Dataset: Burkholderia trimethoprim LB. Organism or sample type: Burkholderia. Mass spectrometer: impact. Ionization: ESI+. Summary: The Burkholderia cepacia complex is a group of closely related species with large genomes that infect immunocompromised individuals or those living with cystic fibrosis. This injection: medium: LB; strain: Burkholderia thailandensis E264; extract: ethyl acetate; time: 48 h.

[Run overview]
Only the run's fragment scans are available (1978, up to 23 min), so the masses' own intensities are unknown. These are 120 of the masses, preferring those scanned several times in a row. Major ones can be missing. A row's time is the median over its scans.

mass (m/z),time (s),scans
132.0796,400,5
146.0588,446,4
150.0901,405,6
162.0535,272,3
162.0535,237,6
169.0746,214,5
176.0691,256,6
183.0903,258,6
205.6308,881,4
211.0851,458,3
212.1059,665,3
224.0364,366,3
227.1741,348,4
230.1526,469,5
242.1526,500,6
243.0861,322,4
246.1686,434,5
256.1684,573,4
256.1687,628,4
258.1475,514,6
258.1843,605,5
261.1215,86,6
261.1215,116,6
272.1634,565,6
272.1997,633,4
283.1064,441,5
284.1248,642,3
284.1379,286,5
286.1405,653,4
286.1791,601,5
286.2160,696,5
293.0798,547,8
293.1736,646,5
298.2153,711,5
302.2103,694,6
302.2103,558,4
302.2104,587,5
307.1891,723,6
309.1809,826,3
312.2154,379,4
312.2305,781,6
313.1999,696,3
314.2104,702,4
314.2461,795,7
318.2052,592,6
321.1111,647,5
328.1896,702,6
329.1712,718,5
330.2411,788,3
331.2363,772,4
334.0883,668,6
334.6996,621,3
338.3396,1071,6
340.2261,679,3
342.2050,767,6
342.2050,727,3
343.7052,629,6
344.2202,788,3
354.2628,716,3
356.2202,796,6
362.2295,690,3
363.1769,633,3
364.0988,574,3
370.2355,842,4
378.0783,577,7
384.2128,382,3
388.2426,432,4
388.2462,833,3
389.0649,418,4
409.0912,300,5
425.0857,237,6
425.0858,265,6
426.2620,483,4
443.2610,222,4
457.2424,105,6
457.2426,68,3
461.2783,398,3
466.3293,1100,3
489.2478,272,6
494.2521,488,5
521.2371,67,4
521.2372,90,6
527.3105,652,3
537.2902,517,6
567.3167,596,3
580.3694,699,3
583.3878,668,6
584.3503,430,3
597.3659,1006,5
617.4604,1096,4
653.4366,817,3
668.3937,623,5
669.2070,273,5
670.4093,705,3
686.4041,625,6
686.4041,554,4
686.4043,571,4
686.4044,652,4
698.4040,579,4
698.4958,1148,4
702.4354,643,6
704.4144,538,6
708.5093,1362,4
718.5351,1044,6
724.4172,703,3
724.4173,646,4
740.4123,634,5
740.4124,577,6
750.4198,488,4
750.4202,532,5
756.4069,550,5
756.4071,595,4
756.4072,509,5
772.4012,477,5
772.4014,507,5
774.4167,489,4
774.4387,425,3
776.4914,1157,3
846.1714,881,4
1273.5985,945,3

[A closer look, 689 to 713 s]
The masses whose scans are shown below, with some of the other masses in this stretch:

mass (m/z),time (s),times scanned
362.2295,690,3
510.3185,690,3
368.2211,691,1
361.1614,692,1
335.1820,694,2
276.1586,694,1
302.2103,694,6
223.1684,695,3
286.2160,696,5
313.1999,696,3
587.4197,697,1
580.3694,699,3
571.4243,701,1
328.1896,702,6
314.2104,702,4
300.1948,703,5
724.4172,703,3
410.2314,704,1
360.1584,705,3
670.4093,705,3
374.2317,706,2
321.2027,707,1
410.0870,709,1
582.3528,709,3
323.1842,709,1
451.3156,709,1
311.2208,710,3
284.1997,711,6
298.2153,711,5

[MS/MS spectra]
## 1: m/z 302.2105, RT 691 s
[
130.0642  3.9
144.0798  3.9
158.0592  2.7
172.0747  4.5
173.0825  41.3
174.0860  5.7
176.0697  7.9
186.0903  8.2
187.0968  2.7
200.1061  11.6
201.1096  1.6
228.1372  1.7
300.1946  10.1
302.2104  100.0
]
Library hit: CCCCCCCCCc1c(C)c(O)c2ccccc2[n+]1[O-]; C19H27NO2; [M+H]+. No standard was run, so an isomer is possible.
Peaks: 130.0642 = C9H8N+; 144.0798 = C10H10N+; 158.0592 = C10H8NO+; 172.0747 = C11H10NO+; 173.0825 = C11H11NO+•; 176.0697 = C10H10NO2+ (piece *c1c(C)c(O)c2ccccc2[n+]1[O-]); 186.0903 = C12H12NO+; 200.1061 = C13H14NO+; 228.1372 = C15H18NO+ (C4H10O lost); 302.2104 = precursor

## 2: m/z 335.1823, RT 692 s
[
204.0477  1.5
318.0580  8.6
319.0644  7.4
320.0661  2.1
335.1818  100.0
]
Best ion formula, uncertain: C17H28NaO5+. Another ion of the same compound would help confirm this.

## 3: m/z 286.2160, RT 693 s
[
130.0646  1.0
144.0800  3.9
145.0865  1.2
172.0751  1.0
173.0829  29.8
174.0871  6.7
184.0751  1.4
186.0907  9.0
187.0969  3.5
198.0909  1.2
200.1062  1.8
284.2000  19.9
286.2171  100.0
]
Likely HMNQ, CCCCCCCCCc1[nH]c2ccccc2c(=O)c1C (C19H27NO, [M+H]+). Confidence 0.78. Class: Quinolines and derivatives.
Peaks: 144.0800 = C10H10N+; 173.0829 = C11H11NO+•; 186.0907 = C12H12NO+ (piece *CCc1[nH]c2ccccc2c(=O)c1C); 200.1062 = C13H14NO+ (piece *CCCc1[nH]c2ccccc2c(=O)c1C); 286.2171 = precursor
Candidates for C19H27NO [M+H]+, with the chance of each: 0.78 HMNQ, CCCCCCCCCc1[nH]c2ccccc2c(=O)c1C; 0.05 3-methyl-2-nonan-5-yl-1H-quinolin-4-one, CCCCC(CCCC)c1[nH]c2ccccc2c(=O)c1C; 0.17 something else

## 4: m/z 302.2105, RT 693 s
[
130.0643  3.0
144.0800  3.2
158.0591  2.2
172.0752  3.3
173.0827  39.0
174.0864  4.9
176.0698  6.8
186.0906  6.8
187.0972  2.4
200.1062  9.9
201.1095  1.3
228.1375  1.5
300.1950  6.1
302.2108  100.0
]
Level 2: C19H27NO2 | [M+H]+ | CCCCCCCCCc1c(C)c(O)c2ccccc2[n+]1[O-].
Peaks: 130.0643 = C9H8N+; 144.0800 = C10H10N+; 158.0591 = C10H8NO+; 172.0752 = C11H10NO+; 173.0827 = C11H11NO+•; 176.0698 = C10H10NO2+ (piece *c1c(C)c(O)c2ccccc2[n+]1[O-]); 186.0906 = C12H12NO+; 200.1062 = C13H14NO+; 228.1375 = C15H18NO+ (C4H10O lost); 302.2108 = precursor

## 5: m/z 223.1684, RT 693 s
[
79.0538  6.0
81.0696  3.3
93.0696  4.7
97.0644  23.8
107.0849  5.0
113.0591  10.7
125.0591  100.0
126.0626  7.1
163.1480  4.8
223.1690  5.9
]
Ion formula C14H23O2+; adduct and structure open. Confidence 1.00.
Peaks: 79.0538 = C6H7+; 93.0696 = C7H9+; 97.0644 = C6H9O+; 107.0849 = C8H11+; 113.0591 = C6H9O2+; 125.0591 = C7H9O2+ (C7H14 lost); 163.1480 = C12H19+ (C2H4O2 lost); 223.1690 = precursor

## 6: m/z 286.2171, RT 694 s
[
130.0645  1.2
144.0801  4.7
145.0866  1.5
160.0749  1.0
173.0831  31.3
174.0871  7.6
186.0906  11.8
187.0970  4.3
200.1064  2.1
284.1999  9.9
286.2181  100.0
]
C19H27NO, seen as [M+H]+. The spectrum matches HMNQ, C(CCCCCCCC)c1[nH]c2ccccc2c(=O)c1C (MSI level 2). Regioisomers cannot be ruled out by MS2. Class: Organoheterocyclic compounds / Quinolines and derivatives.
Peaks: 130.0645 = C9H8N+; 144.0801 = C10H10N+; 160.0749 = C10H10NO+ (piece *c1[nH]c2ccccc2c(=O)c1C); 173.0831 = C11H11NO+•; 186.0906 = C12H12NO+ (piece *CCc1[nH]c2ccccc2c(=O)c1C); 187.0970 = C12H13NO+•; 200.1064 = C13H14NO+ (piece *CCCc1[nH]c2ccccc2c(=O)c1C); 286.2181 = precursor

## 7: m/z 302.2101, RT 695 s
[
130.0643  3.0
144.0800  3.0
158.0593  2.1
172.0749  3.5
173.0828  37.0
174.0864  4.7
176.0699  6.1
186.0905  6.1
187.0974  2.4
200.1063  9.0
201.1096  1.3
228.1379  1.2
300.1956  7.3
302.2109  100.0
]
[M+H]+ of C19H27NO2; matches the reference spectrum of CCCCCCCCCc1c(C)c(O)c2ccccc2[n+]1[O-].
Peaks: 130.0643 = C9H8N+; 144.0800 = C10H10N+; 158.0593 = C10H8NO+; 172.0749 = C11H10NO+; 173.0828 = C11H11NO+•; 176.0699 = C10H10NO2+ (piece *c1c(C)c(O)c2ccccc2[n+]1[O-]); 186.0905 = C12H12NO+; 200.1063 = C13H14NO+; 228.1379 = C15H18NO+ (C4H10O lost); 302.2109 = precursor

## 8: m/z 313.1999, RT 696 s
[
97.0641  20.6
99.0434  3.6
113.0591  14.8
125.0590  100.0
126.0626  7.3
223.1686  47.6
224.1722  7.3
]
Likely formula C17H28O5 ([M+H]+, ion C17H29O5+). Confidence 0.73.
Peaks: 97.0641 = C6H9O+; 113.0591 = C6H9O2+; 125.0590 = C7H9O2+; 223.1686 = C14H23O2+ (C3H6O3 lost)

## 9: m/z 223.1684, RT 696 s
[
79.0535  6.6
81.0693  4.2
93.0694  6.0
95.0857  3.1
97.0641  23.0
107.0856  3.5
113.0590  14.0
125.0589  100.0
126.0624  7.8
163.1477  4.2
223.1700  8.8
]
Ion formula C14H23O2+; adduct and structure open. Confidence 1.00.
Peaks: 79.0535 = C6H7+; 81.0693 = C6H9+; 93.0694 = C7H9+; 97.0641 = C6H9O+; 113.0590 = C6H9O2+; 125.0589 = C7H9O2+ (C7H14 lost); 163.1477 = C12H19+ (C2H4O2 lost); 223.1700 = precursor

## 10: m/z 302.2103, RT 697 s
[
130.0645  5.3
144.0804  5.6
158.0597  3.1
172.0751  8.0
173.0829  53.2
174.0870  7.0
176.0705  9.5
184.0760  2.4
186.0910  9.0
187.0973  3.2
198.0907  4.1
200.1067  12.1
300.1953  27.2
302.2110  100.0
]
C19H27NO2, [M+H]+, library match (level 2). SMILES CCCCCCCCCc1c(C)c(O)c2ccccc2[n+]1[O-] Regioisomers cannot be ruled out by MS2.
Peaks: 130.0645 = C9H8N+; 144.0804 = C10H10N+; 158.0597 = C10H8NO+; 172.0751 = C11H10NO+; 173.0829 = C11H11NO+•; 176.0705 = C10H10NO2+ (piece *c1c(C)c(O)c2ccccc2[n+]1[O-]); 186.0910 = C12H12NO+; 200.1067 = C13H14NO+; 302.2110 = precursor

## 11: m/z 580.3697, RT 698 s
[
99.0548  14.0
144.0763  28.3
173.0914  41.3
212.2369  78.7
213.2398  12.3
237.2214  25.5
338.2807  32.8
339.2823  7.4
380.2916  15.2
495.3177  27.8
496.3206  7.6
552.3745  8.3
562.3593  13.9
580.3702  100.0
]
Precursor loses H2O to 562.3593, CO to 552.3745. Small ions: 99.0548 C4H7N2O+. Ranked ion formulas (unconfirmed): C34H50N3O5+ 0.20. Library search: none.

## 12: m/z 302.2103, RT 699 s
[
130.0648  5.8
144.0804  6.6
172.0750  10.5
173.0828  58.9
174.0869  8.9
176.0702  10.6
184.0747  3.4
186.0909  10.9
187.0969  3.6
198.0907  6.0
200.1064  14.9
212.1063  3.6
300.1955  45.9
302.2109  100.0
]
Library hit: CCCCCCCCCc1c(C)c(O)c2ccccc2[n+]1[O-]; C19H27NO2; [M+H]+.
Peaks: 130.0648 = C9H8N+; 144.0804 = C10H10N+; 172.0750 = C11H10NO+; 173.0828 = C11H11NO+•; 176.0702 = C10H10NO2+ (piece *c1c(C)c(O)c2ccccc2[n+]1[O-]); 186.0909 = C12H12NO+; 200.1064 = C13H14NO+; 302.2109 = precursor

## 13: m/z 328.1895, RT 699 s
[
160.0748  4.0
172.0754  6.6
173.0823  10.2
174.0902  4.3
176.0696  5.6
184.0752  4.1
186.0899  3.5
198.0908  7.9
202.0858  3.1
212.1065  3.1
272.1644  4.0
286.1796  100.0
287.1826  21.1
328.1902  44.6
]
Ion formula C20H26NO3+; adduct and structure open. Confidence 0.94. Class: Quinolines and derivatives.
Peaks: 160.0748 = C10H10NO+; 172.0754 = C11H10NO+; 173.0823 = C11H11NO+•; 174.0902 = C11H12NO+; 176.0696 = C10H10NO2+; 184.0752 = C12H10NO+; 198.0908 = C13H12NO+; 272.1644 = C17H22NO2+ (C3H4O lost); 286.1796 = C18H24NO2+ (C2H2O lost); 328.1902 = precursor

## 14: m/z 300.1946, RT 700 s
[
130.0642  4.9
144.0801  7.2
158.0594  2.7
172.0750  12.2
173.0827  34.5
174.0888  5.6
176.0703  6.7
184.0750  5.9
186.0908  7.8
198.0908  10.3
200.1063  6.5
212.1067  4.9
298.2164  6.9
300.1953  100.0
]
Likely formula C19H25NO2 ([M+H]+, ion C19H26NO2+). Confidence 0.95. Class: Quinolines and derivatives.
Peaks: 130.0642 = C9H8N+; 144.0801 = C10H10N+; 158.0594 = C10H8NO+; 172.0750 = C11H10NO+; 173.0827 = C11H11NO+•; 176.0703 = C10H10NO2+; 184.0750 = C12H10NO+; 186.0908 = C12H12NO+; 198.0908 = C13H12NO+; 200.1063 = C13H14NO+; 212.1067 = C14H14NO+ (C5H12O lost); 300.1953 = precursor

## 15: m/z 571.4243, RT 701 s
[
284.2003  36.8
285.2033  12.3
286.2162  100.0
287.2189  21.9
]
Comes out with scan 3, and the two masses fit one molecule, C19H27NO, as [M+H]+ there and [2M+H]+ here. The ion is then C38H55N2O2+.
Peaks: 284.2003 = C19H26NO+; 286.2162 = C19H28NO+

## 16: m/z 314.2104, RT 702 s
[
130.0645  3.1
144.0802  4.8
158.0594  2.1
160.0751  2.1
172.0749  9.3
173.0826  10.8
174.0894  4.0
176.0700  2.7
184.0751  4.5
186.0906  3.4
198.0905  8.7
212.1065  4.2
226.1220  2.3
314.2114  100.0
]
Formula only (level 4): ion C20H28NO2+; adduct uncertain.
Peaks: 130.0645 = C9H8N+; 144.0802 = C10H10N+; 158.0594 = C10H8NO+; 160.0751 = C10H10NO+; 172.0749 = C11H10NO+; 173.0826 = C11H11NO+•; 174.0894 = C11H12NO+; 176.0700 = C10H10NO2+; 184.0751 = C12H10NO+; 186.0906 = C12H12NO+; 198.0905 = C13H12NO+; 212.1065 = C14H14NO+; 226.1220 = C15H16NO+ (C5H12O lost); 314.2114 = precursor

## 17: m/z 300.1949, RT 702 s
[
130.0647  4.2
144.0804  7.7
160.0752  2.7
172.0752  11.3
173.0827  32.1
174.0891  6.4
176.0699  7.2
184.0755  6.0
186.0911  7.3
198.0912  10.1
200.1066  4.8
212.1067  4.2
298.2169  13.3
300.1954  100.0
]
Likely formula C19H25NO2 ([M+H]+, ion C19H26NO2+). Confidence 0.98. Class: Quinolines and derivatives.
Peaks: 130.0647 = C9H8N+; 144.0804 = C10H10N+; 160.0752 = C10H10NO+; 172.0752 = C11H10NO+; 173.0827 = C11H11NO+•; 174.0891 = C11H12NO+; 176.0699 = C10H10NO2+; 184.0755 = C12H10NO+; 186.0911 = C12H12NO+; 198.0912 = C13H12NO+; 200.1066 = C13H14NO+; 212.1067 = C14H14NO+ (C5H12O lost); 300.1954 = precursor
Candidates for C19H25NO2 [M+H]+, with the chance of each: 0.30 1-hydroxy-3-methyl-2-[(E)-non-2-enyl]quinolin-4-one, CCCCCCC=CCc1c(C)c(=O)c2ccccc2n1O; 0.70 something else

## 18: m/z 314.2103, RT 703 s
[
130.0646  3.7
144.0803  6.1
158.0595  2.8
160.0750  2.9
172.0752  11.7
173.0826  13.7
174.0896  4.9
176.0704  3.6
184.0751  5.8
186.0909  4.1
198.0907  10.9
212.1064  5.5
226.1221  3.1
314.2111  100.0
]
Level 4: C20H28NO2+.
Peaks: 130.0646 = C9H8N+; 144.0803 = C10H10N+; 158.0595 = C10H8NO+; 160.0750 = C10H10NO+; 172.0752 = C11H10NO+; 173.0826 = C11H11NO+•; 174.0896 = C11H12NO+; 176.0704 = C10H10NO2+; 184.0751 = C12H10NO+; 186.0909 = C12H12NO+; 198.0907 = C13H12NO+; 212.1064 = C14H14NO+; 226.1221 = C15H16NO+ (C5H12O lost); 314.2111 = precursor

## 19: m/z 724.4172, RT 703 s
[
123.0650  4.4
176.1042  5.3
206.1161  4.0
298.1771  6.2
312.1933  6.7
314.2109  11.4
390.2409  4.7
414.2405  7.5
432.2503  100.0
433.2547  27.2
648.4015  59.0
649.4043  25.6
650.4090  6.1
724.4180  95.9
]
Ranked ion formulas (unconfirmed): C45H58NO7+ 0.10. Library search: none.

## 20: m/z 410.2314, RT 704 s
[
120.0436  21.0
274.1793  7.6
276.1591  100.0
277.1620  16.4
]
Ranked ion formulas (unconfirmed): C22H36NO4S+ 0.29. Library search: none.

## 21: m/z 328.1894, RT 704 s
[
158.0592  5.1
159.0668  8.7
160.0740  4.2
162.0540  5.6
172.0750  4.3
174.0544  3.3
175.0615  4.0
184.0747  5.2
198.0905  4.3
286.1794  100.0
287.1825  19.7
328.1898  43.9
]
Ion formula C20H26NO3+; adduct and structure open. Confidence 0.94. Class: Quinolines and derivatives.
Peaks: 158.0592 = C10H8NO+; 160.0740 = C10H10NO+; 162.0540 = C9H8NO2+; 172.0750 = C11H10NO+; 184.0747 = C12H10NO+; 198.0905 = C13H12NO+; 286.1794 = C18H24NO2+ (C2H2O lost); 328.1898 = precursor

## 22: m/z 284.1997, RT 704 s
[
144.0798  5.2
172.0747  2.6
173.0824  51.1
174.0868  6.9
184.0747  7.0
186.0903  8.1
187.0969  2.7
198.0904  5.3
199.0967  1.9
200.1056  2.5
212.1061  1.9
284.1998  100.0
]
Ion formula C19H26NO+; adduct and structure open. Confidence 1.00. Class: Quinolines and derivatives.
Peaks: 144.0798 = C10H10N+; 172.0747 = C11H10NO+; 173.0824 = C11H11NO+•; 184.0747 = C12H10NO+; 186.0903 = C12H12NO+ (C7H14 lost); 198.0904 = C13H12NO+ (C6H14 lost); 200.1056 = C13H14NO+ (C6H12 lost); 284.1998 = precursor

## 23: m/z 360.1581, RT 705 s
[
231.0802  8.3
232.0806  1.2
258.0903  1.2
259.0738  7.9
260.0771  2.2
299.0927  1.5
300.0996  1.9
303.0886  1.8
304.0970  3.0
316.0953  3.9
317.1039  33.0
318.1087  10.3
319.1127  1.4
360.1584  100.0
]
Ranked ion formulas (unconfirmed): C23H22NO3+ 0.63. If C23H22NO3+: assigned ions: 316.0953 C20H14NO3+, 304.0970 C19H14NO3+, 300.0996 C20H14NO2+, 259.0738 C18H11O2+, 231.0802 C17H11O+. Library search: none.

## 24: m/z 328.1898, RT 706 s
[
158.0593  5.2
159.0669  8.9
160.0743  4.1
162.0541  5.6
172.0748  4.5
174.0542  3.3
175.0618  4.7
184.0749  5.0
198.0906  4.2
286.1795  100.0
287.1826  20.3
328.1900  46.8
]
Ion formula C20H26NO3+; adduct and structure open. Confidence 0.94. Class: Quinolines and derivatives.
Peaks: 158.0593 = C10H8NO+; 160.0743 = C10H10NO+; 162.0541 = C9H8NO2+; 172.0748 = C11H10NO+; 184.0749 = C12H10NO+; 198.0906 = C13H12NO+; 286.1795 = C18H24NO2+ (C2H2O lost); 328.1900 = precursor

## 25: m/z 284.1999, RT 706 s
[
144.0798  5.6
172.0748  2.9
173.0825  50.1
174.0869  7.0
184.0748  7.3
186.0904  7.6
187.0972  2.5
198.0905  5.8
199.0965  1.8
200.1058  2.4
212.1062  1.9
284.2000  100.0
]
Ion formula C19H26NO+; adduct and structure open. Confidence 1.00. Class: Quinolines and derivatives.
Peaks: 144.0798 = C10H10N+; 172.0748 = C11H10NO+; 173.0825 = C11H11NO+•; 184.0748 = C12H10NO+; 186.0904 = C12H12NO+ (C7H14 lost); 198.0905 = C13H12NO+ (C6H14 lost); 200.1058 = C13H14NO+ (C6H12 lost); 284.2000 = precursor

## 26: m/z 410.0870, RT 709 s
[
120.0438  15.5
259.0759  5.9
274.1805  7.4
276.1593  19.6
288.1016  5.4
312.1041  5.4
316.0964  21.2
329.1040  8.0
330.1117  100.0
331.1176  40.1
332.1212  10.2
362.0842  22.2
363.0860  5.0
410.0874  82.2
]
Precursor loses CH4S to 362.0842. Ranked ion formulas (unconfirmed): C18H20NO8S+ 0.56. If C18H20NO8S+: peaks explained: 362.0842 C17H16NO8+, 312.1041 C14H18NO7+, 259.0759 C15H15O2S+. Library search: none.

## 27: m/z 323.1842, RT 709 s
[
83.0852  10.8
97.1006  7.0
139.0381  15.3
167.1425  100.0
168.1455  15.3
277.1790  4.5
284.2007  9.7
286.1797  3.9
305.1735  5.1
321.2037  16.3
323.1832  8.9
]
Likely formula C18H26O5 ([M+H]+, ion C18H27O5+). Confidence 0.82.
Peaks: 83.0852 = C6H11+; 97.1006 = C7H13+; 139.0381 = C7H7O3+; 167.1425 = C11H19O+; 277.1790 = C17H25O3+ (CH2O2 lost); 305.1735 = C18H25O4+ (H2O lost); 323.1832 = precursor

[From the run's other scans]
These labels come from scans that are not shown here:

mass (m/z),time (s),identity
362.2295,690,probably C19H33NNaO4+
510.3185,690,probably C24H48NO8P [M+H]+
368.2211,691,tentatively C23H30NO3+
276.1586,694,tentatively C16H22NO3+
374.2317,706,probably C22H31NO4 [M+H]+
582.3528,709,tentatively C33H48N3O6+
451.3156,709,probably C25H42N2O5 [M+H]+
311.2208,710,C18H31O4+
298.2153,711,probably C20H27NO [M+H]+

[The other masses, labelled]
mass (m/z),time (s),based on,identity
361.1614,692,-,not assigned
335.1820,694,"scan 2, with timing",probably [M+Na]+ of the molecule that gives 313.1999 (C17H28O5)
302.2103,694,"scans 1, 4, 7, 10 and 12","putatively CCCCCCCCCc1c(C)c(O)c2ccccc2[n+]1[O-], C19H27NO2 [M+H]+"
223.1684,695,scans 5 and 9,C14H23O2+
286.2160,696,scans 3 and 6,"likely HMNQ, C19H27NO [M+H]+"
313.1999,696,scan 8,probably C17H28O5 [M+H]+
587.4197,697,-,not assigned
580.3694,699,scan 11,not assigned
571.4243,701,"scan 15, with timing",probably [2M+H]+ of the molecule that gives 286.2160 (likely HMNQ)
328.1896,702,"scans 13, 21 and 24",C20H26NO3+
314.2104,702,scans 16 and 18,C20H28NO2+
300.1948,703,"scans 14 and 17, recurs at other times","probably C19H25NO2 [M+H]+ (perhaps background, or a peak's tail)"
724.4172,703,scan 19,not assigned
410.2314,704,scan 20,not assigned
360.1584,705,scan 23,not assigned
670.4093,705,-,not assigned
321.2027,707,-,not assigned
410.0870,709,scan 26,not assigned
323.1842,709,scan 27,probably C18H26O5 [M+H]+
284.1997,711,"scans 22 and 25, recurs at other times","C19H26NO+ (perhaps background, or a peak's tail)"

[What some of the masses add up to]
- At 696 s, 2 masses probably come from one molecule, likely HMNQ (C19H27NO): 286.2160 [M+H]+ and 571.4243 [2M+H]+.
- At 696 s, 2 masses probably come from one molecule, C17H28O5: 313.1999 [M+H]+ and 335.1820 [M+Na]+.